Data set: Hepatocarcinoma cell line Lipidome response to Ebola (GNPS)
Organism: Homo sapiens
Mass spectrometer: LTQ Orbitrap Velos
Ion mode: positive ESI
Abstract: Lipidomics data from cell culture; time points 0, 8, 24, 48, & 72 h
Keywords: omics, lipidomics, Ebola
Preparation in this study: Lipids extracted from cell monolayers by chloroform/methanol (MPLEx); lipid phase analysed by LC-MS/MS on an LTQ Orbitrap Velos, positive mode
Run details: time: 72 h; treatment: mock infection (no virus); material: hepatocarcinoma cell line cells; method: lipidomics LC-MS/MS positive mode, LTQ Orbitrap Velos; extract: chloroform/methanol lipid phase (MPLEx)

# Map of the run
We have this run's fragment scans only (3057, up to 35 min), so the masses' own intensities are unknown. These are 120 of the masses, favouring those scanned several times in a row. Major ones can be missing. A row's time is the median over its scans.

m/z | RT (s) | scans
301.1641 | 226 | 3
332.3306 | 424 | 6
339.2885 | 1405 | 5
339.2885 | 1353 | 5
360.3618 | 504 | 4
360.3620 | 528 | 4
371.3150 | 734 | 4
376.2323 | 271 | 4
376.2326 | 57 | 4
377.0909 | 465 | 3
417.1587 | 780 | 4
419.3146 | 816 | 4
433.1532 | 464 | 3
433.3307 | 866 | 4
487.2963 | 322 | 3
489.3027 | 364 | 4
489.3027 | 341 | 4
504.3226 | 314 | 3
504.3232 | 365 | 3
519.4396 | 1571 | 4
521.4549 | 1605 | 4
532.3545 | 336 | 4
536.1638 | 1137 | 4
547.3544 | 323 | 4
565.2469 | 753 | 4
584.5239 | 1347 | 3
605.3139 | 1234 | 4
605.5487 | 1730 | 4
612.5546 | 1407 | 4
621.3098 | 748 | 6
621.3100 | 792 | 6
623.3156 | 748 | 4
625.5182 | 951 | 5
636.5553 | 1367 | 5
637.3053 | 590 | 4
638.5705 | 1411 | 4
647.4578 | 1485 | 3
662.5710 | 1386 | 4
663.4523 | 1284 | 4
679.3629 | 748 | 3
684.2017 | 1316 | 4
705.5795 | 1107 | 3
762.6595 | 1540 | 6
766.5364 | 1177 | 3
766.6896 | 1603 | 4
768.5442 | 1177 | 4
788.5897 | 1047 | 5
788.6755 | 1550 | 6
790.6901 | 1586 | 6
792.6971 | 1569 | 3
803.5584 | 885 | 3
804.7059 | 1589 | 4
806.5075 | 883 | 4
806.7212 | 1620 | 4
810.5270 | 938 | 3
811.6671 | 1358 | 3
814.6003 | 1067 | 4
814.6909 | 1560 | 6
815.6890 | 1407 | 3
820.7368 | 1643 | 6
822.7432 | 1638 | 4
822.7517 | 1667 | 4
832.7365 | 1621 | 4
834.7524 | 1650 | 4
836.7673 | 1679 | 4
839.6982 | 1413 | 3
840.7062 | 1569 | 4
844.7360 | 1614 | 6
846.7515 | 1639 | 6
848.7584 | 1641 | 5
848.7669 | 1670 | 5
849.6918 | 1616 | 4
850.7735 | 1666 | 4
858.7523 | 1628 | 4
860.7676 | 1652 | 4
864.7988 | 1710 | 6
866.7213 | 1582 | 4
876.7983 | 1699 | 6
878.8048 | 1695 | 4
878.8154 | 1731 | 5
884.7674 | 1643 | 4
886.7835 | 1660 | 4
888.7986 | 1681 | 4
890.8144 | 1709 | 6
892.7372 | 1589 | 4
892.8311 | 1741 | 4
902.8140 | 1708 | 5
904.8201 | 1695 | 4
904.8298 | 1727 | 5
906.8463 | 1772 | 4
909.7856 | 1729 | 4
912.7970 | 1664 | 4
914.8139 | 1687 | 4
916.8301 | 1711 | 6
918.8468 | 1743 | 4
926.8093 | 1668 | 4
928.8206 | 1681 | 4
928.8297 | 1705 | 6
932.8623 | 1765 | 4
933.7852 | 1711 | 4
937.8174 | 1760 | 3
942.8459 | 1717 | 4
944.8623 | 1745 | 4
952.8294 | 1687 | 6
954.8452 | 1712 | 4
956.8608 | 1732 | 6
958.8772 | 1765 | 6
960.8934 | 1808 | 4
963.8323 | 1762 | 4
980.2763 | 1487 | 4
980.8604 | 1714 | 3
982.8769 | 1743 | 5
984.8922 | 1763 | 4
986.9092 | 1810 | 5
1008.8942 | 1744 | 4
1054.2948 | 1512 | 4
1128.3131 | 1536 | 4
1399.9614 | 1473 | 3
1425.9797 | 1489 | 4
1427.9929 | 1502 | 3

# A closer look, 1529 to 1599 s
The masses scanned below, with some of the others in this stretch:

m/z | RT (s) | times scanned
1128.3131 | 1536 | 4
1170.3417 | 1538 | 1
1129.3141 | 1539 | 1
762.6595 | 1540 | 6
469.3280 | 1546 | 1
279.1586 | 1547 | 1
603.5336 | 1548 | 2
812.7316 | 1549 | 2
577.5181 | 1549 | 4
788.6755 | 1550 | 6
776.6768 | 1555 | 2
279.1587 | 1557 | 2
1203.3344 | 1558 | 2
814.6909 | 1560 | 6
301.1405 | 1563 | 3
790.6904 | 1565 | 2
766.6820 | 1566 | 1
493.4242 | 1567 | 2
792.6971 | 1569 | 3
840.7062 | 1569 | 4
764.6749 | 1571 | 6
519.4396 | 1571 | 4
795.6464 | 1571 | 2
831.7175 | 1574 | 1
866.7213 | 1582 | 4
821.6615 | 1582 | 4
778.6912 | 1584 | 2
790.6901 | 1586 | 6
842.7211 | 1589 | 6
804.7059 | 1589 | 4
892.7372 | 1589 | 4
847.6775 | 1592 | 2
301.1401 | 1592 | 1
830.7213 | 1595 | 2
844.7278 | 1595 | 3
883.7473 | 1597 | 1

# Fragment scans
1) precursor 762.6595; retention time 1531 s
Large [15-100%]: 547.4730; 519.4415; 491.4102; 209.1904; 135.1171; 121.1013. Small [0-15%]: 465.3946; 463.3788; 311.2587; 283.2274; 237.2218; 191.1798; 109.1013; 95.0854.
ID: Lipid: TG 44:3 (C47H84O6, [M+NH4]+). Only the total of carbons and double bonds is known.
Peak assignments:
- 547.4730: C35H63O4+
- 519.4415: C33H59O4+
- 491.4102: C31H55O4+
- 465.3946: C29H53O4+
- 463.3788: C29H51O4+
- 311.2587: C19H35O3+
- 283.2274: C17H31O3+
- 237.2218: C16H29O+
- 209.1904: C14H25O+
- 191.1798: C14H23+
- 135.1171: C10H15+
- 121.1013: C9H13+
- 109.1013: C8H13+
- 95.0854: C7H11+

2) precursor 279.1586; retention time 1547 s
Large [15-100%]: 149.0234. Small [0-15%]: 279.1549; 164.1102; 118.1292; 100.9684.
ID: Ion C16H23O4+, likely [M+H]+ of C16H22O4; structure open.
Candidates for C16H22O4 [M+H]+, with the chance of each:
- 27% Dibutyl phthalate, CCCCOC(=O)c1ccccc1C(=O)OCCCC
- 6% Octyl hydrogen phthalate, CCCCCCCCOC(=O)c1ccccc1C(=O)O
- 6% Diisobutyl phthalate, CC(C)COC(=O)c1ccccc1C(=O)OCC(C)C
- 61% not listed
Peak assignments:
- 149.0234: C8H5O3+

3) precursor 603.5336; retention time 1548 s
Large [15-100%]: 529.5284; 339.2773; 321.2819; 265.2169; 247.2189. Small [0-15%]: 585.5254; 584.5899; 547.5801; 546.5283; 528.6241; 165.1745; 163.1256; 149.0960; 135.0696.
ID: Best ion formula, uncertain: C39H71O4+.
Peak assignments:
- 585.5254: C39H69O3+
- 265.2169: C17H29O2+
- 149.0960: C10H13O+

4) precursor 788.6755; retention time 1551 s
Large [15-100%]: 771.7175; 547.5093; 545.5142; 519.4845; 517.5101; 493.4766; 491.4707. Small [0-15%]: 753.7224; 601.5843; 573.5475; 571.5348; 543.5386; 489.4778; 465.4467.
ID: Best ion formula, uncertain: C49H90NO6+. This scan alone may not settle the call.

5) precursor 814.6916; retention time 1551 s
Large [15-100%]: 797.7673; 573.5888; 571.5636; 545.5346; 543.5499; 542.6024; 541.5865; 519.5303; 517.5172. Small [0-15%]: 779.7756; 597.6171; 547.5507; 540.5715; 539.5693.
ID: Best ion formula, uncertain: C51H92NO6+. This scan alone may not settle the call.

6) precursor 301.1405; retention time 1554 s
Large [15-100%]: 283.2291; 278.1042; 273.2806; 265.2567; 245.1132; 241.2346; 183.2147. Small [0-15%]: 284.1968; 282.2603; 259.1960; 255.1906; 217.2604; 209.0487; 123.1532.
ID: Best ion formula, uncertain: C16H22NaO4+. This scan alone may not settle the call. Some main peaks are unassigned, so the spectrum may be mixed.

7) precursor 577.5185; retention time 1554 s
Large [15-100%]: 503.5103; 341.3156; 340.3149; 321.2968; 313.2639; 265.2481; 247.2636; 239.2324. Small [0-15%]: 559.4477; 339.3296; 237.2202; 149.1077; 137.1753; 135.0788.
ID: Best ion formula, uncertain: C37H69O4+. This scan alone may not settle the call.

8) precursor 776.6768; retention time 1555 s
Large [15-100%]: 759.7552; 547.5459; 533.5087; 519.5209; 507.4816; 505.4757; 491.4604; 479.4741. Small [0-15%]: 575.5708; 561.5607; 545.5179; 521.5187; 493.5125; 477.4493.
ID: Composition C48H90NO6+; not identified further. This scan alone may not settle the call.

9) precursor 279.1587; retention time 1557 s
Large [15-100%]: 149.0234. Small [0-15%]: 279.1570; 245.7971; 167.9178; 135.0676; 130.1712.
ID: Ion C16H23O4+, likely [M+H]+ of C16H22O4; structure open. Likely class: Benzene and substituted derivatives.
Candidates for C16H22O4 [M+H]+, with the chance of each:
- 27% Dibutyl phthalate, CCCCOC(=O)c1ccccc1C(=O)OCCCC
- 7% Diisobutyl phthalate, CC(C)COC(=O)c1ccccc1C(=O)OCC(C)C
- 6% Octyl hydrogen phthalate, CCCCCCCCOC(=O)c1ccccc1C(=O)O
- 60% not listed
Peak assignments:
- 279.1570: C16H23O4+ precursor
- 149.0234: C8H5O3+

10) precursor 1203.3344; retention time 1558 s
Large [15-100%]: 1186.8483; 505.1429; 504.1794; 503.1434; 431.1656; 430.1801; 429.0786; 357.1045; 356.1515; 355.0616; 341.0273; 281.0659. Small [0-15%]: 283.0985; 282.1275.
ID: Reads as siloxane background ion. This scan alone may not settle the call.

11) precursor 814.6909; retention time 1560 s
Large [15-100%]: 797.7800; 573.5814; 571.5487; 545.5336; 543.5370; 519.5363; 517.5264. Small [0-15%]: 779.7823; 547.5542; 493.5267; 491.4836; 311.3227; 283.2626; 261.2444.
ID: Best ion formula, uncertain: C51H92NO6+.

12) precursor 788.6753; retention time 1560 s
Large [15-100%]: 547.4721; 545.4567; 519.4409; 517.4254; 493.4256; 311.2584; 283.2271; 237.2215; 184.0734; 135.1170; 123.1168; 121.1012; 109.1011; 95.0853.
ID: triacylglycerol; TG 46:4; C49H86O6; [M+NH4]+. Only the total of carbons and double bonds is known.
Peak assignments:
- 547.4721: C35H63O4+
- 545.4567: C35H61O4+
- 519.4409: C33H59O4+
- 517.4254: C33H57O4+
- 493.4256: C31H57O4+
- 311.2584: C19H35O3+
- 283.2271: C17H31O3+
- 237.2215: C16H29O+
- 135.1170: C10H15+
- 123.1168: C9H15+
- 121.1012: C9H13+
- 109.1011: C8H13+
- 95.0853: C7H11+

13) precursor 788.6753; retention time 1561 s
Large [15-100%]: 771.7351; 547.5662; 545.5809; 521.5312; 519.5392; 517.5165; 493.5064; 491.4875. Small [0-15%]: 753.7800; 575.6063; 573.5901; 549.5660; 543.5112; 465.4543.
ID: Best ion formula, uncertain: C49H90NO6+.

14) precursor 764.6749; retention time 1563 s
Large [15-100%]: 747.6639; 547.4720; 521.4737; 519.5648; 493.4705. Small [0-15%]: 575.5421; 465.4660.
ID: Best ion formula, uncertain: C47H90NO6+.

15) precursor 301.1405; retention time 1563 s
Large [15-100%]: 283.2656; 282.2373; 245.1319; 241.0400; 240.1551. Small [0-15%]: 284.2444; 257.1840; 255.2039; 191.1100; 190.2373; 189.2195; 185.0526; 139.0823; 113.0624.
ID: Composition C16H22NaO4+; not identified further. Another ion of the same compound would help confirm this. Some main peaks are unassigned, so the spectrum may be mixed.

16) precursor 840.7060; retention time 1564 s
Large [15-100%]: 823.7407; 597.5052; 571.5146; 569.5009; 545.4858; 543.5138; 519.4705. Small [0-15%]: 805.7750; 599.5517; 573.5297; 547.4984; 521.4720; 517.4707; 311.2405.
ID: Best ion formula, uncertain: C53H94NO6+. Some main peaks are unassigned, so the spectrum may be mixed.

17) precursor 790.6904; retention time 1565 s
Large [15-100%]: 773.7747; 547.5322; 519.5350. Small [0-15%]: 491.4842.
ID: Composition C49H92NO6+; not identified further. This scan alone may not settle the call.
Peak assignments:
- 491.4842: C33H63O2+

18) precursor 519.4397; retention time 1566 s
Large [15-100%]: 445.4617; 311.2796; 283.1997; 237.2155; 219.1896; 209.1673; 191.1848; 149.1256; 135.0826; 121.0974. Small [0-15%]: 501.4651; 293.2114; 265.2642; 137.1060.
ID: Best ion formula, uncertain: C33H59O4+. Possibly formed in the source. Some main peaks are unassigned, so the spectrum may be mixed.

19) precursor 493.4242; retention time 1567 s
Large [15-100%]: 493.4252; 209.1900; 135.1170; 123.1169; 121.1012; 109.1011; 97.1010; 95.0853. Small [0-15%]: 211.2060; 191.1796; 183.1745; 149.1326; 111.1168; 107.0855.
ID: Composition C31H57O4+; not identified further. Possibly formed in the source.
Peak assignments:
- 493.4252: C31H57O4+ precursor
- 211.2060: C14H27O+
- 209.1900: C14H25O+
- 191.1796: C14H23+
- 183.1745: C12H23O+
- 149.1326: C11H17+
- 135.1170: C10H15+
- 123.1169: C9H15+
- 121.1012: C9H13+
- 111.1168: C8H15+
- 109.1011: C8H13+
- 107.0855: C8H11+
- 97.1010: C7H13+
- 95.0853: C7H11+

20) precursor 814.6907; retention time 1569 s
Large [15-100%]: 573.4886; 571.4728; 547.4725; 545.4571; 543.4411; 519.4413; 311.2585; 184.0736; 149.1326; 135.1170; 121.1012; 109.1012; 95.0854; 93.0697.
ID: Lipid: TG 48:5 (C51H88O6, [M+NH4]+). Sum composition; the individual chains are not resolved.
Peak assignments:
- 573.4886: C37H65O4+
- 571.4728: C37H63O4+
- 547.4725: C35H63O4+
- 545.4571: C35H61O4+
- 543.4411: C35H59O4+
- 519.4413: C33H59O4+
- 311.2585: C19H35O3+
- 149.1326: C11H17+
- 135.1170: C10H15+
- 121.1012: C9H13+
- 109.1012: C8H13+
- 95.0854: C7H11+
- 93.0697: C7H9+

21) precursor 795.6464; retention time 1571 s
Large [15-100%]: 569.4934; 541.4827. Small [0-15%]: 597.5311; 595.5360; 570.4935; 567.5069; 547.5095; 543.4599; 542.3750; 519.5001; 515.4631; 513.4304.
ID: Ion C49H88NaO6+, likely [M+Na]+ of C49H88O6; structure open. This scan alone may not settle the call.
Peak assignments:
- 569.4934: C38H65O3+
- 547.5095: C36H67O3+
- 541.4827: C33H65O5+
- 513.4304: C34H57O3+

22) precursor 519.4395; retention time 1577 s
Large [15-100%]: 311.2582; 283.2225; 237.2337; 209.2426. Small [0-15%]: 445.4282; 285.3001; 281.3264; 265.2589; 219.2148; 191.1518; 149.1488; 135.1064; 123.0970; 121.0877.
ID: Best ion formula, uncertain: C33H59O4+. Some main peaks are unassigned, so the spectrum may be mixed.

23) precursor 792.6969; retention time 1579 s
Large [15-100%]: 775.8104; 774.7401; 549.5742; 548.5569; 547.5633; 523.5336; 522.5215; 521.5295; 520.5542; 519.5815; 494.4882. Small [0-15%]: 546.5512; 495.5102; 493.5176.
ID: Best ion formula, uncertain: C49H92NO6+. The selected precursor is its M+2 isotope peak.

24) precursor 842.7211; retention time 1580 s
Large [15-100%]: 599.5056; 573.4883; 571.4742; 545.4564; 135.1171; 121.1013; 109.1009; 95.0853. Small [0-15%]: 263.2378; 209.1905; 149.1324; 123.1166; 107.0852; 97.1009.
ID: [M+NH4]+ of TG 50:5, C53H92O6 (rule-based lipid annotation).
Peak assignments:
- 599.5056: C39H67O4+
- 573.4883: C37H65O4+
- 571.4742: C37H63O4+
- 545.4564: C35H61O4+
- 263.2378: C18H31O+
- 209.1905: C14H25O+
- 149.1324: C11H17+
- 135.1171: C10H15+
- 123.1166: C9H15+
- 121.1013: C9H13+
- 109.1009: C8H13+
- 107.0852: C8H11+
- 97.1009: C7H13+
- 95.0853: C7H11+

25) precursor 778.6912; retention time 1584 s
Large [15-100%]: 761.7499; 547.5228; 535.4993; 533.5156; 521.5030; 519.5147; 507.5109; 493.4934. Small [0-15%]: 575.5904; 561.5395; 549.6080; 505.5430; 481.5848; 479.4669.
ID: Composition C48H92NO6+; not identified further. This scan alone may not settle the call.

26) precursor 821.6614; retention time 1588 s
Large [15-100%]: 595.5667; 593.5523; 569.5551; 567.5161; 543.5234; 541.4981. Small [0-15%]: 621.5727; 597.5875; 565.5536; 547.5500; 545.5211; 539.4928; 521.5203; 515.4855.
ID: Composition C51H90NaO6+; not identified further. This scan alone may not settle the call.

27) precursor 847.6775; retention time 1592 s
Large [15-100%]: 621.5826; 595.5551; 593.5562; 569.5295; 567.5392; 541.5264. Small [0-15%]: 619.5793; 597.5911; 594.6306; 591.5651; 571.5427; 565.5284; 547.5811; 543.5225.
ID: This mass peaks at the same time as that of scan 24, and the two masses fit one molecule, C53H92O6, as [M+NH4]+ there and [M+Na]+ here. The ion is then C53H92NaO6+.

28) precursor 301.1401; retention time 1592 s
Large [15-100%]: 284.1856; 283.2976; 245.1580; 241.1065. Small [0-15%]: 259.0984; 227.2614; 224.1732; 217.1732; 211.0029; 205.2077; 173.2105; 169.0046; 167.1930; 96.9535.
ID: Best ion formula, uncertain: C16H22NaO4+. This scan alone may not settle the call. Some main peaks are unassigned, so the spectrum may be mixed.

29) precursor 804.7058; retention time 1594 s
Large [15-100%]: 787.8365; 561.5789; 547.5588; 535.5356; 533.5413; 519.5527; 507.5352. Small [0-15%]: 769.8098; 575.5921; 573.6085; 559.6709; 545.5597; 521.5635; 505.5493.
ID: Composition C50H94NO6+; not identified further. This scan alone may not settle the call.

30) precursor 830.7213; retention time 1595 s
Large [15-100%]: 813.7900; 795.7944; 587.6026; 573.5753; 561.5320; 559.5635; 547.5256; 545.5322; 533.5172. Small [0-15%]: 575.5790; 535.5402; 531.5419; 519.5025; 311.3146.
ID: Best ion formula, uncertain: C52H96NO6+.

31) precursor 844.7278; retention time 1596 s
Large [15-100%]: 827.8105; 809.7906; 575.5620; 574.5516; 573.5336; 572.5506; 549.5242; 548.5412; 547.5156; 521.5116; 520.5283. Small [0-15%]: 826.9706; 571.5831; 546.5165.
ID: Composition C53H96NO6+; not identified further. The selected precursor is its M+2 isotope peak.

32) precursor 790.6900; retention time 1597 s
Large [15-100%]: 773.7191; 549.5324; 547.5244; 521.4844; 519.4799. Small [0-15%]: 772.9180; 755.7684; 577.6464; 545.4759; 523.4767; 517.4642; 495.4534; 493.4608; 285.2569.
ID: Best ion formula, uncertain: C49H92NO6+.

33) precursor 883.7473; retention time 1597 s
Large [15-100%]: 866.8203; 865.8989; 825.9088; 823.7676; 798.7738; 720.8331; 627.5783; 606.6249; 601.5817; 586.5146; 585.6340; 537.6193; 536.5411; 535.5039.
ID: Composition C55H99N2O6+; not identified further. Another ion of the same compound would help confirm this.

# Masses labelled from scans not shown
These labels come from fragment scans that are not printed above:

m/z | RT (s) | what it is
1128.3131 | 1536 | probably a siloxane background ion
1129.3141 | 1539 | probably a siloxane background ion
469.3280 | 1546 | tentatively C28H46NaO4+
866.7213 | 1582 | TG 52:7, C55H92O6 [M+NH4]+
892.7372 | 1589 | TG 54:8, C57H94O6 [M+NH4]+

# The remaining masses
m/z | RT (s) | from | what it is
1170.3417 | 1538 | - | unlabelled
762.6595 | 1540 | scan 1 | TG 44:3, C47H84O6 [M+NH4]+
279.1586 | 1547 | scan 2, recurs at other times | probably C16H22O4 [M+H]+ (perhaps background, or a peak's tail)
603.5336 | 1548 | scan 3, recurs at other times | tentatively C39H71O4+ (perhaps background, or a peak's tail)
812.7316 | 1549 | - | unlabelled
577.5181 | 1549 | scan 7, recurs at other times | tentatively C37H69O4+ (perhaps background, or a peak's tail)
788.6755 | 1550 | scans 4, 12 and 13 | TG 46:4, C49H86O6 [M+NH4]+
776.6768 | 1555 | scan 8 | probably C48H90NO6+
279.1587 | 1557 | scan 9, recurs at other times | probably C16H22O4 [M+H]+ (perhaps background, or a peak's tail)
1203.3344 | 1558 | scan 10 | probably a siloxane background ion
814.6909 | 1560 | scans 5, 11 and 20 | TG 48:5, C51H88O6 [M+NH4]+
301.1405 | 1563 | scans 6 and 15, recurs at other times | tentatively C16H22NaO4+ (the spectrum may be mixed) (perhaps background, or a peak's tail)
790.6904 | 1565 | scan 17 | probably C49H92NO6+
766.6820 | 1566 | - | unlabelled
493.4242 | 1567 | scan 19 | C31H57O4+
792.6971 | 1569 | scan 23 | perhaps an isotope peak of C49H92NO6+
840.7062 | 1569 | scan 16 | tentatively C53H94NO6+ (the spectrum may be mixed)
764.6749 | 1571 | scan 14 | tentatively C47H90NO6+
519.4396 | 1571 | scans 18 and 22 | tentatively C33H59O4+ (the spectrum may be mixed)
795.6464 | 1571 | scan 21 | probably C49H88O6 [M+Na]+
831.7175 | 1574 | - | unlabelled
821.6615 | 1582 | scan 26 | probably C51H90NaO6+
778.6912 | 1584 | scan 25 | probably C48H92NO6+
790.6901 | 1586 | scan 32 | tentatively C49H92NO6+
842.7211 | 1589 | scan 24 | TG 50:5, C53H92O6 [M+NH4]+
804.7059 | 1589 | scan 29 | probably C50H94NO6+
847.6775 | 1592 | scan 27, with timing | probably [M+Na]+ of the molecule that gives 842.7211 (TG 50:5)
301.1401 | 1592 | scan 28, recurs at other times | tentatively C16H22NaO4+ (the spectrum may be mixed) (perhaps background, or a peak's tail)
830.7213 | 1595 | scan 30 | tentatively C52H96NO6+
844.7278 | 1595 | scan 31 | perhaps an isotope peak of C53H96NO6+
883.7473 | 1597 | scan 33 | probably C55H99N2O6+

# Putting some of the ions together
- At 1589 s, 2 masses probably come from one molecule, TG 50:5 (C53H92O6): 842.7211 [M+NH4]+ and 847.6775 [M+Na]+.